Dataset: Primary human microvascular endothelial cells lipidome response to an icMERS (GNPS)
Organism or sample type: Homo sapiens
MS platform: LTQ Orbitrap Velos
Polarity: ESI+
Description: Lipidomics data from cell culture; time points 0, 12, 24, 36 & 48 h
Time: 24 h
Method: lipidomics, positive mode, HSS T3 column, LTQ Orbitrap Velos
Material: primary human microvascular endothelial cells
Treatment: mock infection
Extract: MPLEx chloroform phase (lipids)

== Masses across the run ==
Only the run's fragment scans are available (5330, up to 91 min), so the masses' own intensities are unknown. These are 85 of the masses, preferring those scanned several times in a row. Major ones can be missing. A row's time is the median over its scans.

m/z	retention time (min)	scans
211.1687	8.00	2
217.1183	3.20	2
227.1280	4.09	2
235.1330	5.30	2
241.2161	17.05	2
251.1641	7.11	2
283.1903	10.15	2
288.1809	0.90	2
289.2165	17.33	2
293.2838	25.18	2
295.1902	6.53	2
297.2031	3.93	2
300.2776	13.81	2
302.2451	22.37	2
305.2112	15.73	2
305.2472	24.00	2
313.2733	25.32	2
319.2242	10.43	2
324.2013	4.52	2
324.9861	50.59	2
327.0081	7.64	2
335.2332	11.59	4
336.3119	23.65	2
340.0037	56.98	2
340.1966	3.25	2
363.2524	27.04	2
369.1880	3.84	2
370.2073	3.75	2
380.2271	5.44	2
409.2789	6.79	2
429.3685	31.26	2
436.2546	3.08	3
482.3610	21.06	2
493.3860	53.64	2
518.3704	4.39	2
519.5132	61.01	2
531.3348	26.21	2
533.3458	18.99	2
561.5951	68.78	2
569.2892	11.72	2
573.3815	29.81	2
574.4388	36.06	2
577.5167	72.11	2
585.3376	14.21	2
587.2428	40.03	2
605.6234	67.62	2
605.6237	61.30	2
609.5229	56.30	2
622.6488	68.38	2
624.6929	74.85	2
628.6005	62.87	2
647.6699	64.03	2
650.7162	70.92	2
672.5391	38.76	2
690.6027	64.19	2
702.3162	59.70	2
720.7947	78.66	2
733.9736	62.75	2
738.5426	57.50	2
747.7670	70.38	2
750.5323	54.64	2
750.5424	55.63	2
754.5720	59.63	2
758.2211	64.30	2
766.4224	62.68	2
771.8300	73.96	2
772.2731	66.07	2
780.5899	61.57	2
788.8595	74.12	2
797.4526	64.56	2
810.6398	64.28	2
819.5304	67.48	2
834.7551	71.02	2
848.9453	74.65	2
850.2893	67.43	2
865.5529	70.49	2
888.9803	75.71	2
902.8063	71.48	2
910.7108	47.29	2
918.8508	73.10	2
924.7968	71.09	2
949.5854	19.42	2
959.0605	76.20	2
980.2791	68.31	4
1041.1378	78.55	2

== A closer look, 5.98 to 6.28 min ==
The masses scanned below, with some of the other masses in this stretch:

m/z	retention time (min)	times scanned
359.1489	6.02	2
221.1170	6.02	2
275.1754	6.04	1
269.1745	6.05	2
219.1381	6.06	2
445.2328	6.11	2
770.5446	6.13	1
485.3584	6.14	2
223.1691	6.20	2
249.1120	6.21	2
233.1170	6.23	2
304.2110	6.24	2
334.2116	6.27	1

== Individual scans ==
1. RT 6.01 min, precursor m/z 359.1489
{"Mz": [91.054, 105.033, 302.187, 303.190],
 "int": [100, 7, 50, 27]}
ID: The ion is C20H23O6+. This scan alone may not settle the call. Estimated probability 0.91.
Peaks: 91.054: C7H7+ | 105.033: C7H5O+

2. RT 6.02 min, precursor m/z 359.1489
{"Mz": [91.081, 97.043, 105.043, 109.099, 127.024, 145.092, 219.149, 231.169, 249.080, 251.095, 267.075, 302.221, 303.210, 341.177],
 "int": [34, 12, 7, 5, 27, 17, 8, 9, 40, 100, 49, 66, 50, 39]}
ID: The ion is C20H23O6+. This scan alone may not settle the call. Much of the strong signal is not assigned to this ion.

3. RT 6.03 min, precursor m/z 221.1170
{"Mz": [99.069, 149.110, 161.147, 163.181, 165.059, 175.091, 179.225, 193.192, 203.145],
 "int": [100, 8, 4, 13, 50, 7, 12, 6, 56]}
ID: The ion is C13H17O3+. This scan alone may not settle the call. Much of the strong signal is not assigned to this ion.

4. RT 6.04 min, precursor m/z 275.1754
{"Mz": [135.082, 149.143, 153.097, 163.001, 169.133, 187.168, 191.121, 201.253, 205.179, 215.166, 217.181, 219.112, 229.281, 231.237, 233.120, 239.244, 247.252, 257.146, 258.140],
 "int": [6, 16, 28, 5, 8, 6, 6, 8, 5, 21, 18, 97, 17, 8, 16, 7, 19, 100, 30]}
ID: Ion formula probably C16H23N2O2+. This ion alone may not settle the call. Much of the strong signal is not assigned to this ion.

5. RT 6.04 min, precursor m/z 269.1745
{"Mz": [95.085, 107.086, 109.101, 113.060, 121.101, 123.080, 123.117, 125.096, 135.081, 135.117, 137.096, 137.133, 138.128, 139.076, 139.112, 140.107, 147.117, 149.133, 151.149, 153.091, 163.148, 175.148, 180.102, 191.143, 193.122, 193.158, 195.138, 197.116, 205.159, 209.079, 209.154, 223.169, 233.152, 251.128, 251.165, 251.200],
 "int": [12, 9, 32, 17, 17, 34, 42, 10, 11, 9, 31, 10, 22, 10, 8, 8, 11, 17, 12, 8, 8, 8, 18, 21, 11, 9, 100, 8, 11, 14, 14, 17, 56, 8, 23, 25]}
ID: Ion C15H25O4+, likely [M+H]+ of C15H24O4; structure open. Estimated probability 0.73.
Peaks: 95.085: C7H11+ (loss of C8H14O4) | 107.086: C8H11+ (loss of C7H14O4) | 109.101: C8H13+ (loss of C7H12O4) | 113.060: C6H9O2+ (loss of C9H16O2) | 121.101: C9H13+ (loss of C6H12O4) | 123.080: C8H11O+ (loss of C7H14O3) | 123.117: C9H15+ (loss of C6H10O4) | 125.096: C8H13O+ (loss of C7H12O3) | 135.081: C9H11O+ (loss of C6H14O3) | 135.117: C10H15+ (loss of C5H10O4) | 137.096: C9H13O+ (loss of C6H12O3) | 137.133: C10H17+ (loss of C5H8O4) | 139.076: C8H11O2+ (loss of C7H14O2) | 139.112: C9H15O+ (loss of C6H10O3) | 147.117: C11H15+ (loss of C4H10O4) | 149.133: C11H17+ (loss of C4H8O4) | 151.149: C11H19+ (loss of C4H6O4) | 153.091: C9H13O2+ (loss of C6H12O2) | 163.148: C12H19+ (loss of C3H6O4) | 175.148: C13H19+ (loss of C2H6O4) | 191.143: C13H19O+ (loss of C2H6O3) | 193.122: C12H17O2+ (loss of C3H8O2) | 193.158: C13H21O+ (loss of C2H4O3) | 195.138: C12H19O2+ (loss of C3H6O2) | 205.159: C14H21O+ (loss of CH2O2 + H2O) | 209.154: C13H21O2+ (loss of C2H4O2) | 223.169: C14H23O2+ (loss of CH2O2) | 251.165: C15H23O3+ (loss of H2O)

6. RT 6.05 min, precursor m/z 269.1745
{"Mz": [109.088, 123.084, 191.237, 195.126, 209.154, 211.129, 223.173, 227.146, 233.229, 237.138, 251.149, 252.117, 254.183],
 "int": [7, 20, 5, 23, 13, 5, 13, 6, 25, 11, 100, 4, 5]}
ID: The ion is C15H25O4+. This scan alone may not settle the call. Much of the strong signal is not assigned to this ion.

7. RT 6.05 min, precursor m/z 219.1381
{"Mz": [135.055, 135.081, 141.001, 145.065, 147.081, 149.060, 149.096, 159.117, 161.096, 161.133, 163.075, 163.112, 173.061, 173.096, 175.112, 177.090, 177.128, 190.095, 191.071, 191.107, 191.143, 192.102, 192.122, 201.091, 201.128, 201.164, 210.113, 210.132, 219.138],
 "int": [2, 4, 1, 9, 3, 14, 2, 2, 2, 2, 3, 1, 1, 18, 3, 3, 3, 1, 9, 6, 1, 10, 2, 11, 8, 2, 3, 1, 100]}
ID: Ion C14H19O2+, likely [M+H]+ of C14H18O2; structure open. Estimated probability 0.88.
Peaks: 135.081: C9H11O+ (loss of C5H8O) | 145.065: C10H9O+ (loss of C4H10O) | 147.081: C10H11O+ (loss of C4H8O) | 149.060: C9H9O2+ (loss of C5H10) | 149.096: C10H13O+ (loss of C4H6O) | 159.117: C12H15+ (loss of C2H4O2) | 161.096: C11H13O+ (loss of C3H6O) | 161.133: C12H17+ (loss of C2H2O2) | 163.075: C10H11O2+ (loss of C4H8) | 163.112: C11H15O+ (loss of C3H4O) | 173.096: C12H13O+ (loss of C2H6O) | 175.112: C12H15O+ (loss of C2H4O) | 177.090: C11H13O2+ (loss of C3H6) | 177.128: C12H17O+ (loss of C2H2O) | 191.107: C12H15O2+ (loss of C2H4) | 191.143: C13H19O+ (loss of CO) | 201.128: C14H17O+ (loss of H2O) | 219.138: C14H19O2+ (precursor)

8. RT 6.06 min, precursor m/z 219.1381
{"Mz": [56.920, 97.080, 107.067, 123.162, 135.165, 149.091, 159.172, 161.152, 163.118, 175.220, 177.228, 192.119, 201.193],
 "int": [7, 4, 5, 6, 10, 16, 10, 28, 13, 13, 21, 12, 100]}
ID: The ion is C14H19O2+. This scan alone may not settle the call. Much of the strong signal is not assigned to this ion.

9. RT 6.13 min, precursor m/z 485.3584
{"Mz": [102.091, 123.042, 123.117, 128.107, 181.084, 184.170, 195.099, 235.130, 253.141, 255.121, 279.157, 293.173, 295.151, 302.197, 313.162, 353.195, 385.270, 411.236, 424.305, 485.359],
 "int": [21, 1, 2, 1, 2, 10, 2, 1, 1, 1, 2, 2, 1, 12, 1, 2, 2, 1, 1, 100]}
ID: Ion C26H49N2O6+, likely [M+H]+ of C26H48N2O6; structure open. Estimated probability 0.93.
Chance of each structure for C26H48N2O6 [M+H]+: 0.49 CC1(C)CC(OC(=O)CCC(=O)OC2CC(C)(C)N(CCO)C(C)(C)C2)CC(C)(C)N1CCO | 0.08 CCON1C(C)(C)CC(OC(=O)CCC(=O)OC2CC(C)(C)N(OCC)C(C)(C)C2)CC1(C)C | 0.43 none of these
Peaks: 102.091: C5H12NO+ | 123.117: C9H15+ | 128.107: C7H14NO+ | 184.170: C11H22NO+ | 302.197: C15H28NO5+ (loss of C11H21NO) | 385.270: C20H37N2O5+ (loss of C6H12O) | 424.305: C24H42NO5+ (loss of C2H7NO) | 485.359: C26H49N2O6+ (precursor)

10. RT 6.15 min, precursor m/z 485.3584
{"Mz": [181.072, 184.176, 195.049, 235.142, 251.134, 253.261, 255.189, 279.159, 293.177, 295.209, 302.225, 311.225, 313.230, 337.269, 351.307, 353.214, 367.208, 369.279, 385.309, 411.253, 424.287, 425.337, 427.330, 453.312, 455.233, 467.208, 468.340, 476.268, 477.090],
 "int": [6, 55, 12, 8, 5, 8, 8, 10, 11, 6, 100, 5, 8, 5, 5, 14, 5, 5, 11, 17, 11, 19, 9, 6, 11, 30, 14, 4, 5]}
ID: The ion is C26H49N2O6+. This scan alone may not settle the call. Much of the strong signal is not assigned to this ion.

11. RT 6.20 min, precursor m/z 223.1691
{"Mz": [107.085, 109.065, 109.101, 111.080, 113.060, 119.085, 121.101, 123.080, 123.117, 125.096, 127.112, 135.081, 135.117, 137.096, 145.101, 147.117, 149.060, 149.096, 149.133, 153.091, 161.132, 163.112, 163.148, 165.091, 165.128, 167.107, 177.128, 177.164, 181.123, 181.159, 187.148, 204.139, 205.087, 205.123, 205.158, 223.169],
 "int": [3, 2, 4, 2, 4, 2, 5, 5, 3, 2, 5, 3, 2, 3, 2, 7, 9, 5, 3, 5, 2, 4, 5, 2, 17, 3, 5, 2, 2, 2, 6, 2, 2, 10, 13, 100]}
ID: Ion C14H23O2+, likely [M+H]+ of C14H22O2; structure open. Estimated probability 0.97.
Peaks: 107.085: C8H11+ (loss of C6H12O2) | 109.065: C7H9O+ (loss of C7H14O) | 109.101: C8H13+ (loss of C6H10O2) | 111.080: C7H11O+ (loss of C7H12O) | 113.060: C6H9O2+ (loss of C8H14) | 119.085: C9H11+ (loss of C5H12O2) | 121.101: C9H13+ (loss of C5H10O2) | 123.080: C8H11O+ (loss of C6H12O) | 123.117: C9H15+ (loss of C5H8O2) | 125.096: C8H13O+ (loss of C6H10O) | 127.112: C8H15O+ (loss of C6H8O) | 135.081: C9H11O+ (loss of C5H12O) | 135.117: C10H15+ (loss of C4H8O2) | 137.096: C9H13O+ (loss of C5H10O) | 145.101: C11H13+ | 147.117: C11H15+ (loss of C3H8O2) | 149.096: C10H13O+ (loss of C4H10O) | 149.133: C11H17+ (loss of C3H6O2) | 153.091: C9H13O2+ (loss of C5H10) | 161.132: C12H17+ (loss of C2H6O2) | 163.112: C11H15O+ (loss of C3H8O) | 163.148: C12H19+ (loss of C2H4O2) | 165.091: C10H13O2+ (loss of C4H10) | 165.128: C11H17O+ (loss of C3H6O) | 167.107: C10H15O2+ (loss of C4H8) | 177.128: C12H17O+ (loss of C2H6O) | 177.164: C13H21+ (loss of CH2O2) | 181.123: C11H17O2+ (loss of C3H6) | 181.159: C12H21O+ (loss of C2H2O) | 187.148: C14H19+ (loss of 2 H2O) | 205.158: C14H21O+ (loss of H2O) | 223.169: C14H23O2+ (precursor)

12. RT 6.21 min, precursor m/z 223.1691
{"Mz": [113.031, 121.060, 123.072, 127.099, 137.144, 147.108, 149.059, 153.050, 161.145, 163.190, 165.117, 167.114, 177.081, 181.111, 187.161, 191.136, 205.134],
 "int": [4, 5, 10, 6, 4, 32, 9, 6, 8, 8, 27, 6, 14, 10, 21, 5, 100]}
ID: The ion is C14H23O2+. This scan alone may not settle the call. Much of the strong signal is not assigned to this ion.

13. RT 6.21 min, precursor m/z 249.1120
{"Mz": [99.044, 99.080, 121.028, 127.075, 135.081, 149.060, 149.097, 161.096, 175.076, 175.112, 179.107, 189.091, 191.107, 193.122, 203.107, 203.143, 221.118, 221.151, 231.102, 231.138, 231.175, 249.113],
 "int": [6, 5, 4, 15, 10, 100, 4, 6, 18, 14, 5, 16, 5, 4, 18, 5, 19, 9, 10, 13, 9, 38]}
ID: The ion is C14H17O4+. Estimated probability 1.00.
Peaks: 99.044: C5H7O2+ (loss of C9H10O2) | 99.080: C6H11O+ (loss of C8H6O3) | 121.028: C7H5O2+ (loss of C7H12O2) | 127.075: C7H11O2+ (loss of C7H6O2) | 135.081: C9H11O+ (loss of C5H6O3) | 149.060: C9H9O2+ (loss of C5H8O2) | 149.097: C10H13O+ (loss of C4H4O3) | 161.096: C11H13O+ (loss of C3H4O3) | 175.076: C11H11O2+ (loss of C3H6O2) | 175.112: C12H15O+ (loss of C2H2O3) | 179.107: C11H15O2+ (loss of C3H2O2) | 189.091: C12H13O2+ (loss of C2H4O2) | 191.107: C12H15O2+ (loss of C2H2O2) | 193.122: C12H17O2+ (loss of C2O2) | 203.107: C13H15O2+ (loss of CH2O2) | 221.118: C13H17O3+ (loss of CO) | 231.102: C14H15O3+ (loss of H2O) | 249.113: C14H17O4+ (precursor)

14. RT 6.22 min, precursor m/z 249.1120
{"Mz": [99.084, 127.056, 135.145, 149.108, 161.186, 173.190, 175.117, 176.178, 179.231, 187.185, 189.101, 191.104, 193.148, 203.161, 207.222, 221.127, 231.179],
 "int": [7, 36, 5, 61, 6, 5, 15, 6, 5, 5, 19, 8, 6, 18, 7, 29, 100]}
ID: The ion is C14H17O4+. This scan alone may not settle the call. Much of the strong signal is not assigned to this ion.

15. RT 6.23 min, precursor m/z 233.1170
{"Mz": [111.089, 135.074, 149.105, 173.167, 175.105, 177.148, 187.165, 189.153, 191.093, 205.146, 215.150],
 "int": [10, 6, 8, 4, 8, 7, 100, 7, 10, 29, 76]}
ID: The ion is C14H17O3+. This scan alone may not settle the call. Much of the strong signal is not assigned to this ion.

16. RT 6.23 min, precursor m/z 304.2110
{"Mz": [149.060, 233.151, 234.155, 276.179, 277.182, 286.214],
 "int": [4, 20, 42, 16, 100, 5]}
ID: Ion formula probably C15H30NO5+. This scan alone may not settle the call.

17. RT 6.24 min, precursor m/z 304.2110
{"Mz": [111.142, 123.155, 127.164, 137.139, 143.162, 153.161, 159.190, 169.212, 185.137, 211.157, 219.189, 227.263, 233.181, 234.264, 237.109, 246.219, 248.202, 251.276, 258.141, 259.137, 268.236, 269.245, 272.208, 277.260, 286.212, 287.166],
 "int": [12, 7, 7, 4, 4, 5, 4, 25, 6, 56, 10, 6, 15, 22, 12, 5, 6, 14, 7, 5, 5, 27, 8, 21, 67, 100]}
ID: Ion formula probably C15H30NO5+. This scan alone may not settle the call. Much of the strong signal is not assigned to this ion.

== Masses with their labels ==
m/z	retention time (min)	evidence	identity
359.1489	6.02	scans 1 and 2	probably C20H23O6+
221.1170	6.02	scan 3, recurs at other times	probably C13H17O3+ (the spectrum may be mixed) (perhaps background, or a peak's tail)
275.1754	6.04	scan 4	tentatively C16H23N2O2+ (the spectrum may be mixed)
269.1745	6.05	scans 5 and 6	probably C15H24O4 [M+H]+
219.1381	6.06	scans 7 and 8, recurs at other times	probably C14H18O2 [M+H]+ (perhaps background, or a peak's tail)
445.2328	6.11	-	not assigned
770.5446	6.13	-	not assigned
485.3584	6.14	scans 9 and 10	probably C26H48N2O6 [M+H]+
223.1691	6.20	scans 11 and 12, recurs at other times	probably C14H22O2 [M+H]+ (perhaps background, or a peak's tail)
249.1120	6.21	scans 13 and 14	C14H17O4+
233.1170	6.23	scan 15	probably C14H17O3+ (the spectrum may be mixed)
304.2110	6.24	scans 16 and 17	tentatively C15H30NO5+
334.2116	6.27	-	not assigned